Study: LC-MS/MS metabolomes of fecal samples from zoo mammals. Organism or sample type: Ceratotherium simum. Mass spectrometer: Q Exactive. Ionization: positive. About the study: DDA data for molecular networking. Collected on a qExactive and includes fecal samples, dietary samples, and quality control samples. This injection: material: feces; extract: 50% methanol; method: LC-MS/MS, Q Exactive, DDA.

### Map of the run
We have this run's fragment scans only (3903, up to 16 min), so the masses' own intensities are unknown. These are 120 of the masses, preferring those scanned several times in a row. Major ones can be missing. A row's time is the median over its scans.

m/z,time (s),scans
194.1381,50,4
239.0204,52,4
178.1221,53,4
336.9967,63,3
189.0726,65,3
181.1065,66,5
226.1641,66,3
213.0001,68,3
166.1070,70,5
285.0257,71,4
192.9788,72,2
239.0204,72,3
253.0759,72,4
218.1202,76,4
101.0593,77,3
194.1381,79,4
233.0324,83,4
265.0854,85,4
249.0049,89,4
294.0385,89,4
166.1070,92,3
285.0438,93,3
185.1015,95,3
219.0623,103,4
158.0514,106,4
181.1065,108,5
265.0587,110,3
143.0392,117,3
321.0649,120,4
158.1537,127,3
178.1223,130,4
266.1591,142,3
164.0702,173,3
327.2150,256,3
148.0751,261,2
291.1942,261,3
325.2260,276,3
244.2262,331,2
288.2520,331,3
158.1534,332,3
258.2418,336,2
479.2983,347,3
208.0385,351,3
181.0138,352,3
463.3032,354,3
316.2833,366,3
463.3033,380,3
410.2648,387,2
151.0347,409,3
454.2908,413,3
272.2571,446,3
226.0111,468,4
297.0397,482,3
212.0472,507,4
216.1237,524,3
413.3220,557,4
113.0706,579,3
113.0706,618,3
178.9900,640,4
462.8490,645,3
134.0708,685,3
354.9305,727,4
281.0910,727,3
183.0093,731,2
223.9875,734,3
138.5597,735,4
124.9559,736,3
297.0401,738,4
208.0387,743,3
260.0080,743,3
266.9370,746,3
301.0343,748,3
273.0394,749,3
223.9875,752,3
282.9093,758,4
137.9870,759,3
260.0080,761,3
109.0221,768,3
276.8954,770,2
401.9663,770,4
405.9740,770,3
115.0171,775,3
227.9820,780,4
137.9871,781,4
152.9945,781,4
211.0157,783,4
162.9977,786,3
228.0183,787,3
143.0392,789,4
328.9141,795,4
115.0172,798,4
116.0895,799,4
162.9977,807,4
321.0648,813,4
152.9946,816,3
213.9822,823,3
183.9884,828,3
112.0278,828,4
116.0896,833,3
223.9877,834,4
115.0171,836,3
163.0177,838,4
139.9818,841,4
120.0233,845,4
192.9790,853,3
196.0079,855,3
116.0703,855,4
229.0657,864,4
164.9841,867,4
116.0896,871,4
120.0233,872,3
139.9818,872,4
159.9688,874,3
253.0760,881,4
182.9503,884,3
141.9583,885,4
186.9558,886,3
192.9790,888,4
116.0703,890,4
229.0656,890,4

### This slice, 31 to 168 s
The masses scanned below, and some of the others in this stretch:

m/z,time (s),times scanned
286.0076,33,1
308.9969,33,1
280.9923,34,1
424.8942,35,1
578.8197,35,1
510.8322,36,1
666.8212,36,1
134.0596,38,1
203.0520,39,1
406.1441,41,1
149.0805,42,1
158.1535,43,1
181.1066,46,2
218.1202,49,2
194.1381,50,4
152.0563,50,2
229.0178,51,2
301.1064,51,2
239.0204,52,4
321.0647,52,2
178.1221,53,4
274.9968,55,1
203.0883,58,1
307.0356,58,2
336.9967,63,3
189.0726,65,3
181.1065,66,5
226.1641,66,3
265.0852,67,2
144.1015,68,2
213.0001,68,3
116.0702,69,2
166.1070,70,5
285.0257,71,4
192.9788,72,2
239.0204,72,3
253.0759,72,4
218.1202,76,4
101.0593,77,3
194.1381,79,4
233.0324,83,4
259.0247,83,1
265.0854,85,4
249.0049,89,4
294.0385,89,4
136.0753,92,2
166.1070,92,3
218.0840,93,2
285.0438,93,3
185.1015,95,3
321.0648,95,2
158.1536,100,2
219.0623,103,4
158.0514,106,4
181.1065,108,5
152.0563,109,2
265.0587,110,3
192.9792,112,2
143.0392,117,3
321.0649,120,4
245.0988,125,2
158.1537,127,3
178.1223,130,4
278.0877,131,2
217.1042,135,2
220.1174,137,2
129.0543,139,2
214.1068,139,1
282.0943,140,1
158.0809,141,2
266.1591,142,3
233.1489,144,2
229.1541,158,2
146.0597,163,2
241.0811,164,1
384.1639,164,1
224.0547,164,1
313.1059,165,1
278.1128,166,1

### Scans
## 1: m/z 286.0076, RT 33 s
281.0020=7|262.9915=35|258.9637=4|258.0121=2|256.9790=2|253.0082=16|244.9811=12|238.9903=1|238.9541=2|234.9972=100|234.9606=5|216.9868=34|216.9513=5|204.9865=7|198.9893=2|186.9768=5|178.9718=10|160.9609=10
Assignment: Reads as metal adduct ion. Confidence 0.54.

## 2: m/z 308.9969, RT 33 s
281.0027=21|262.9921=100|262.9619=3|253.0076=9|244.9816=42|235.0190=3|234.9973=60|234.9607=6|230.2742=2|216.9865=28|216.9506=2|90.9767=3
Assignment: Ranked ion formulas (unconfirmed): C7H11NaO10P+ 0.54; C14H10ClO4S+ 0.38. Top candidate: [M+Na]+ of C7H11O10P. Under C7H11NaO10P+: peaks explained: 281.0027 C6H11NaO9P+, 262.9921 C6H9NaO8P+, 253.0076 C5H11NaO8P+, 244.9816 C6H7NaO7P+, 234.9973 C5H9NaO7P+, 234.9607 C4H5NaO8P+, 216.9865 C5H7NaO6P+. Precursor loses CO to 281.0027, CH2O2 to 262.9921, CH2O2 + H2O to 244.9816, C2H2O3 to 234.9973.

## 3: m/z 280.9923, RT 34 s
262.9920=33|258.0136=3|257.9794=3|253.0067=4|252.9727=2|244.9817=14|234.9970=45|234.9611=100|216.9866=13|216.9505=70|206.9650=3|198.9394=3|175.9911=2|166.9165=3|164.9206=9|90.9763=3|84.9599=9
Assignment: Reads as inorganic or metal-containing ion. Confidence 0.80.

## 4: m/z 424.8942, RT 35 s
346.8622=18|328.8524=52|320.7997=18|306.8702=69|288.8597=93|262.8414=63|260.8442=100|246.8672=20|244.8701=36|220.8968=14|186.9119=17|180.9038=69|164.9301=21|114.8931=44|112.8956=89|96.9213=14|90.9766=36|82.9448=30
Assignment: Reads as inorganic or metal-containing ion. This scan alone may not settle the call. Confidence 0.69.

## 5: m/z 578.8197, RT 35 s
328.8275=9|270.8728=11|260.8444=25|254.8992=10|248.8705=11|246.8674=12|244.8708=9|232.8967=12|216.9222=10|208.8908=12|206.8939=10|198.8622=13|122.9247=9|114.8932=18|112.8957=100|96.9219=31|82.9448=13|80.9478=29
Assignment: Reads as inorganic or metal-containing ion. Confidence 0.80.

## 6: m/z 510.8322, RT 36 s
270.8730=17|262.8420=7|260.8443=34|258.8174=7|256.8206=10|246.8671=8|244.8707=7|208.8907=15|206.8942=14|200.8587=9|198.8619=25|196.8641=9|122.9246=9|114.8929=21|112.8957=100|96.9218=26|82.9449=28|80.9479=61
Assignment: Reads as inorganic or metal-containing ion. Confidence 0.80.

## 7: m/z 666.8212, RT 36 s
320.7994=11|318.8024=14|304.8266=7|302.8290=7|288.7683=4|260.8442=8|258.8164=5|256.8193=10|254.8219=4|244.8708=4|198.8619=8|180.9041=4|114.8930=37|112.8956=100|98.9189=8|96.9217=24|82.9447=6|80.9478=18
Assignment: Reads as inorganic or metal-containing ion. Confidence 0.80.

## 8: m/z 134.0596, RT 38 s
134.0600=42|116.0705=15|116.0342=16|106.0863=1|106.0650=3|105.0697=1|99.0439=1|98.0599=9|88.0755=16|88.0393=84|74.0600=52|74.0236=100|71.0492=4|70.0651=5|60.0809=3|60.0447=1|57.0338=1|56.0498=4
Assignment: Composition C8H8NO+; not identified further. Some main peaks are unassigned, so the spectrum may be mixed.

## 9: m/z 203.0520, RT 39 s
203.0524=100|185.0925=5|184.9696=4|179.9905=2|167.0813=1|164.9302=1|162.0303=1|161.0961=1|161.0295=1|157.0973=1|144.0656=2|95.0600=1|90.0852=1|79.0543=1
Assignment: Tentative composition C6H12NaO6+. This scan alone may not settle the call.

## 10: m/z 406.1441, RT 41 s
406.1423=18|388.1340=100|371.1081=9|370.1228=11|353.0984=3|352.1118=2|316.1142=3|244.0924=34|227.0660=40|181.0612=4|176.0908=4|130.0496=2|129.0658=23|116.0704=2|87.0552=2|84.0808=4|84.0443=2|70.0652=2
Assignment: Tentative composition C15H24N3O10+. Confidence 0.83.
Fragment ions: 406.1423 = C15H24N3O10+ precursor | 388.1340 = C15H22N3O9+ loss of H2O | 371.1081 = C15H19N2O9+ loss of H2O + NH3 | 244.0924 = C9H14N3O5+ | 227.0660 = C9H11N2O5+ | 181.0612 = C8H9N2O3+ | 129.0658 = C5H9N2O2+

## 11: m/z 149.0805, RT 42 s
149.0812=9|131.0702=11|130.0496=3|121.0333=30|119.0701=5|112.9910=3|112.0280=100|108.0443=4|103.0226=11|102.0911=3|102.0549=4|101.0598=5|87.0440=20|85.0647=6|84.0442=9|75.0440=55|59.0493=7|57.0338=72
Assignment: Composition C6H13O4+; not identified further. Confidence 1.00.
Fragment ions: 149.0812 = C6H13O4+ precursor | 131.0702 = C6H11O3+ loss of H2O | 119.0701 = C5H11O3+ loss of CH2O | 101.0598 = C5H9O2+ loss of CH4O2 | 87.0440 = C4H7O2+ loss of C2H6O2 | 85.0647 = C5H9O+ loss of CH2O2 + H2O | 75.0440 = C3H7O2+ loss of C3H6O2 | 59.0493 = C3H7O+ loss of C3H6O3 | 57.0338 = C3H5O+ loss of C3H8O3

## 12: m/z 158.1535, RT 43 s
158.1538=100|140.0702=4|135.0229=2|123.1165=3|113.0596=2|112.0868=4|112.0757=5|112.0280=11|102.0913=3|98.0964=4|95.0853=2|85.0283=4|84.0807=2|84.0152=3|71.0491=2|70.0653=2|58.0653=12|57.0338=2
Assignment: Tentative composition C9H20NO+.

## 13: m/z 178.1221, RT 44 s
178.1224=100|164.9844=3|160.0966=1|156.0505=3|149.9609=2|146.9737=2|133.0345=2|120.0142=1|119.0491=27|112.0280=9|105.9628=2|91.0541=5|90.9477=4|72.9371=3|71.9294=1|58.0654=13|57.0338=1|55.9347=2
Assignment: Likely formula C11H15NO ([M+H]+, ion C11H16NO+). Confidence 0.88.
Fragment ions: 178.1224 = C11H16NO+ precursor | 119.0491 = C8H7O+ loss of C3H9N | 91.0541 = C7H7+ loss of C4H9NO | 58.0654 = C3H8N+

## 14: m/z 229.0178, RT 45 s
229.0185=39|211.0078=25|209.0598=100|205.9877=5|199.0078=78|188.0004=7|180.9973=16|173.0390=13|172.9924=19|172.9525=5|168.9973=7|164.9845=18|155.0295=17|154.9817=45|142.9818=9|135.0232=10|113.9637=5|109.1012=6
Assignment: Precursor loses H2O to 211.0078, CH2O to 199.0078.

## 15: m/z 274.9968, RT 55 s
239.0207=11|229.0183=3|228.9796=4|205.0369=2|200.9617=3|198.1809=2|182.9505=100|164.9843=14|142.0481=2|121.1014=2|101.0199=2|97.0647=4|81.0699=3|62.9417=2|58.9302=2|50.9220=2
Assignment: Reads as inorganic or metal-containing ion. Confidence 0.80.

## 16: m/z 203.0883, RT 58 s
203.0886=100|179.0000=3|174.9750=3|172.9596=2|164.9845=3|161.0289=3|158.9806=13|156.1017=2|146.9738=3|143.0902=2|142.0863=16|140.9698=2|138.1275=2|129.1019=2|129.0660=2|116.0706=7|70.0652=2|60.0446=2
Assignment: By mass alone: 129.1019 C6H13N2O+, 129.0660 C5H9N2O2+.

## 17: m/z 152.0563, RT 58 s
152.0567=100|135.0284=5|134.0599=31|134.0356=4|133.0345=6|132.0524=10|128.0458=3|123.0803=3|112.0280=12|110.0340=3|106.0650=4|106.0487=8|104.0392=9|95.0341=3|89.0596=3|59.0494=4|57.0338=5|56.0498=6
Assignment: Tentative composition C5H6N5O+.

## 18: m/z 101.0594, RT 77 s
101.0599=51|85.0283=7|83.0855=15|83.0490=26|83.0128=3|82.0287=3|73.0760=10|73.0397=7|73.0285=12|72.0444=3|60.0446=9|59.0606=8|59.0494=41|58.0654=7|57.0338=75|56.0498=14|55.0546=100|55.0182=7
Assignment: Likely formula C5H8O2 ([M+H]+, ion C5H9O2+). Confidence 0.84.
Structure candidates, most likely first: 0.07 3-Hydroxy-2-methyl-[S-(R,R)]-butanoic acid, CC(O)C(C)C(=O)O as [M+H-H2O]+ | 0.05 5-valerolactone, O=C1CCCCO1 as [M+H]+ | 0.04 CCC(=O)C(C)=O as [M+H]+ | 0.03 Coffee furanone, CC1OCCC1=O as [M+H]+ | 0.81 not listed
Fragment ions: 101.0599 = C5H9O2+ precursor | 85.0283 = C4H5O2+ loss of CH4 | 83.0490 = C5H7O+ loss of H2O | 73.0285 = C3H5O2+ loss of C2H4 | 59.0494 = C3H7O+ loss of C2H2O | 57.0338 = C3H5O+ loss of C2H4O | 55.0546 = C4H7+ loss of CH2O2 | 55.0182 = C3H3O+ loss of C2H6O

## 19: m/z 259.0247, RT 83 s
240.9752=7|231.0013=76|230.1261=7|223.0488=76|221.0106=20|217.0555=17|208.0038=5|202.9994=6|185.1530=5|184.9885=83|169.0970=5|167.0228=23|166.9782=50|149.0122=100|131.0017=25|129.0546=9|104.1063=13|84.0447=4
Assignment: Reads as metal adduct ion. Confidence 0.63.

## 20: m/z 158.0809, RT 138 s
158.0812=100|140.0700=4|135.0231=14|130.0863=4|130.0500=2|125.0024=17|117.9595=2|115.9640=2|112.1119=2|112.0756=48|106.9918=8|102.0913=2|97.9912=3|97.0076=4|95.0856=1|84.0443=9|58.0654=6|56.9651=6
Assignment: Likely formula C7H11NO3 ([M+H]+, ion C7H12NO3+). This scan alone may not settle the call. Confidence 0.74.
Fragment ions: 158.0812 = C7H12NO3+ precursor | 140.0700 = C7H10NO2+ loss of H2O | 130.0863 = C6H12NO2+ loss of CO | 112.0756 = C6H10NO+ loss of CH2O2 | 102.0913 = C5H12NO+ loss of C2O2 | 84.0443 = C4H6NO+ loss of C3H6O2 | 58.0654 = C3H8N+

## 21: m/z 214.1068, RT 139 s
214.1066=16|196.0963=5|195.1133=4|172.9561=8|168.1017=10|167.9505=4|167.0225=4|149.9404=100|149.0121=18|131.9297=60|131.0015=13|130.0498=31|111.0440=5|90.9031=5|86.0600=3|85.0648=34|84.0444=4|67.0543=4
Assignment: Composition C10H16NO4+; not identified further. Possibly formed in the source. Some main peaks are unassigned, so the spectrum may be mixed.

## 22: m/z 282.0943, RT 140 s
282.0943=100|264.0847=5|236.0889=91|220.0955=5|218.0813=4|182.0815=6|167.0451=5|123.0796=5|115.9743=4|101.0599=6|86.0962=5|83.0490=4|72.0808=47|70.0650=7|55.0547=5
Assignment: Tentative composition C11H17NNaO6+. This ion alone may not settle the call. Confidence 0.71.
Fragment ions: 282.0943 = C11H17NNaO6+ precursor | 264.0847 = C11H15NNaO5+ loss of H2O | 236.0889 = C10H15NNaO4+ loss of CH2O2 | 182.0815 = C9H12NO3+ | 123.0796 = C8H11O+ | 101.0599 = C5H9O2+ | 86.0962 = C5H12N+ | 83.0490 = C5H7O+ | 72.0808 = C4H10N+ | 70.0650 = C4H8N+ | 55.0547 = C4H7+

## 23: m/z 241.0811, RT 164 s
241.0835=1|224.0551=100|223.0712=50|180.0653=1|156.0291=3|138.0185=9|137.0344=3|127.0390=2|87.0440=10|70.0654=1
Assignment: Likely formula C10H12N2O5 ([M+H]+, ion C10H13N2O5+). Confidence 0.88.
Fragment ions: 241.0835 = C10H13N2O5+ precursor | 224.0551 = C10H10NO5+ loss of NH3 | 223.0712 = C10H11N2O4+ loss of H2O | 138.0185 = C6H4NO3+ | 87.0440 = C4H7O2+

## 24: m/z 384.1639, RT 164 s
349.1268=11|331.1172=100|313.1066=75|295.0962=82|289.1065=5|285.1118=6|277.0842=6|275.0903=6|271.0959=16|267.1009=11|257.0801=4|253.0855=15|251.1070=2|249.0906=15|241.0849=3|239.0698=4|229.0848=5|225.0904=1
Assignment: Likely formula C18H22O8 ([M+NH4]+, ion C18H26NO8+). Confidence 0.98.
Structure candidates for C18H22O8 [M+NH4]+, most likely first: 0.07 3-[2,3,4-tris(2-carboxyethyl)phenyl]propanoic acid, O=C(O)CCc1ccc(CCC(=O)O)c(CCC(=O)O)c1CCC(=O)O | 0.04 OCc1c(-c2c(CO)c(CO)c(CO)c(CO)c2CO)ccc(O)c1O | 0.89 not listed
Fragment ions: 349.1268 = C18H21O7+ loss of H2O + NH3 | 331.1172 = C18H19O6+ loss of 2 H2O + NH3 | 313.1066 = C18H17O5+ | 295.0962 = C18H15O4+ | 289.1065 = C16H17O5+ | 285.1118 = C17H17O4+ | 275.0903 = C15H15O5+ | 271.0959 = C16H15O4+ | 267.1009 = C17H15O3+ | 253.0855 = C16H13O3+ | 249.0906 = C17H13O2+ | 239.0698 = C15H11O3+

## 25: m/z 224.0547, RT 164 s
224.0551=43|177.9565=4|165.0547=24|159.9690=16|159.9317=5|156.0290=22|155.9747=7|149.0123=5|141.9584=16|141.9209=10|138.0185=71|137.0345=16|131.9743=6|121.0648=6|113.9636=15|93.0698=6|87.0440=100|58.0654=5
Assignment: Comes out with scan 23, and together they fit one molecule, C10H12N2O5, as [M+H]+ there and [M+H-NH3]+ here. That would make the ion C10H10NO5+.
Fragment ions: 224.0551 = C10H10NO5+ precursor | 165.0547 = C9H9O3+ loss of CHNO2 | 156.0290 = C6H6NO4+ loss of C4H4O | 138.0185 = C6H4NO3+ loss of C4H6O2 | 121.0648 = C8H9O+ | 93.0698 = C7H9+ | 87.0440 = C4H7O2+

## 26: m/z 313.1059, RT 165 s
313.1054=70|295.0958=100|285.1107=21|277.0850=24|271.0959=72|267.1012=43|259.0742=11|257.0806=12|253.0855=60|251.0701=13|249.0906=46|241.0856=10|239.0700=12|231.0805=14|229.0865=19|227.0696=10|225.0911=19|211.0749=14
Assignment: Composition C18H17O5+; not identified further. Confidence 1.00.
Fragment ions: 313.1054 = C18H17O5+ precursor | 295.0958 = C18H15O4+ loss of H2O | 277.0850 = C18H13O3+ loss of 2 H2O | 271.0959 = C16H15O4+ loss of C2H2O | 267.1012 = C17H15O3+ loss of CH2O2 | 259.0742 = C18H11O2+ loss of 3 H2O | 257.0806 = C15H13O4+ loss of C3H4O | 253.0855 = C16H13O3+ loss of C2H4O2 | 251.0701 = C16H11O3+ loss of C2H6O2 | 249.0906 = C17H13O2+ loss of CH2O2 + H2O | 241.0856 = C15H13O3+ loss of C3H4O2 | 239.0700 = C15H11O3+ loss of C3H6O2 | 231.0805 = C17H11O+ | 229.0865 = C14H13O3+ loss of C4H4O2 | 227.0696 = C14H11O3+ loss of C4H6O2 | 225.0911 = C15H13O2+ loss of C3H4O3 | 211.0749 = C14H11O2+

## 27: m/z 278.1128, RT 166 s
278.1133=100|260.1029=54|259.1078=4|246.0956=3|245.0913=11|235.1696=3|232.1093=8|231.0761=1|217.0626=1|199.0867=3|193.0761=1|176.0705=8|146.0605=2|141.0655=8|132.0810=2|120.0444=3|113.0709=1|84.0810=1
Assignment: Likely formula C13H15N3O4 ([M+H]+, ion C13H16N3O4+). Confidence 0.82.
Fragment ions: 278.1133 = C13H16N3O4+ precursor | 260.1029 = C13H14N3O3+ loss of H2O | 199.0867 = C12H11N2O+ loss of CH5NO3 | 176.0705 = C10H10NO2+ | 141.0655 = C6H9N2O2+ | 132.0810 = C9H10N+ | 120.0444 = C7H6NO+

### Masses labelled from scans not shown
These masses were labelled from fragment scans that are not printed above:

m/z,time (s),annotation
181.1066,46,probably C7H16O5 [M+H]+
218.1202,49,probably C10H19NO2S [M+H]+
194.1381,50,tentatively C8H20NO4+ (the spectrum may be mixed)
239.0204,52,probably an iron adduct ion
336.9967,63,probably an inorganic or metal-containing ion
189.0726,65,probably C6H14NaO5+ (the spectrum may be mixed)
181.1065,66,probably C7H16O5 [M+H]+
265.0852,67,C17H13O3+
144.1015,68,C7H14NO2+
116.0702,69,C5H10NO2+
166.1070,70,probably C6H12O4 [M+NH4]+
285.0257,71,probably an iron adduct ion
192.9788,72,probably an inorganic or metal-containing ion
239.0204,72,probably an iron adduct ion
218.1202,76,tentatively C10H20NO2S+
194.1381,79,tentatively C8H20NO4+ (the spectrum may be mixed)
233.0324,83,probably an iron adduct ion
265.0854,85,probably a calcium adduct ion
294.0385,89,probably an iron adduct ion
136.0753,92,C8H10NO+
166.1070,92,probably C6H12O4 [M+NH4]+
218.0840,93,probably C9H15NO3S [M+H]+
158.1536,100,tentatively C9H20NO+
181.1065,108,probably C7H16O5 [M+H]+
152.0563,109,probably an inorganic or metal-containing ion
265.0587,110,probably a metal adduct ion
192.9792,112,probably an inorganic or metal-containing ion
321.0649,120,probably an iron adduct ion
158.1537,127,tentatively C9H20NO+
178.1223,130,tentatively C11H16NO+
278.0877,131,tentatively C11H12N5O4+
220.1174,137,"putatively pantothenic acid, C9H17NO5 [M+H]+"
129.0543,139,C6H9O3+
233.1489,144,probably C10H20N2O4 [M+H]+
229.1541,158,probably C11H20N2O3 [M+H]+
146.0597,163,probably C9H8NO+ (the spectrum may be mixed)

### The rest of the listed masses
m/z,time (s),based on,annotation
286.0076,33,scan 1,probably a metal adduct ion
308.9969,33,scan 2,no label
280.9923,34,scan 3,probably an inorganic or metal-containing ion
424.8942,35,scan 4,probably an inorganic or metal-containing ion
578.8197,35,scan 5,probably an inorganic or metal-containing ion
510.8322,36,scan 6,probably an inorganic or metal-containing ion
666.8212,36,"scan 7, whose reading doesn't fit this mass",no label
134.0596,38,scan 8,probably C8H8NO+ (the spectrum may be mixed)
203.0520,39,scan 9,tentatively C6H12NaO6+
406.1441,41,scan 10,tentatively C15H24N3O10+
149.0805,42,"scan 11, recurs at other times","C6H13O4+ (perhaps background, or a peak's tail)"
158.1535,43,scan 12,tentatively C9H20NO+
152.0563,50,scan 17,tentatively C5H6N5O+
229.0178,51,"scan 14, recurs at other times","no label (perhaps background, or a peak's tail)"
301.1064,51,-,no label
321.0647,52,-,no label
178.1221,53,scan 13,probably C11H15NO [M+H]+
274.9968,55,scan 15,probably an inorganic or metal-containing ion
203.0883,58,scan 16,no label
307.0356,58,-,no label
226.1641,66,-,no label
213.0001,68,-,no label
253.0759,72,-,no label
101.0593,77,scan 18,probably C5H8O2 [M+H]+
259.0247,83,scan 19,probably a metal adduct ion
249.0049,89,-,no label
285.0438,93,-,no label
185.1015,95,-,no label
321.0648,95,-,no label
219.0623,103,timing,probably [M+K]+ of the molecule that gives 181.1065 (C7H16O5)
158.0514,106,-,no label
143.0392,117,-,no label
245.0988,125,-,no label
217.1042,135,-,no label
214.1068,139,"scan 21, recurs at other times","probably C10H16NO4+ (the spectrum may be mixed) (perhaps background, or a peak's tail)"
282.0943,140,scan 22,tentatively C11H17NNaO6+
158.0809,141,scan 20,probably C7H11NO3 [M+H]+
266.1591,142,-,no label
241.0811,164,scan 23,probably C10H12N2O5 [M+H]+
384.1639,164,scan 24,probably C18H22O8 [M+NH4]+
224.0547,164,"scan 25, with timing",probably [M+H-NH3]+ of the molecule that gives 241.0811 (C10H12N2O5)
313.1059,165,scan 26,C18H17O5+
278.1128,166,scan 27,probably C13H15N3O4 [M+H]+

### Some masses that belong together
- At 108 s, 2 masses probably come from one molecule, C7H16O5: 181.1065 [M+H]+ and 219.0623 [M+K]+.
- At 164 s, 2 masses probably come from one molecule, C10H12N2O5: 241.0811 [M+H]+ and 224.0547 [M+H-NH3]+.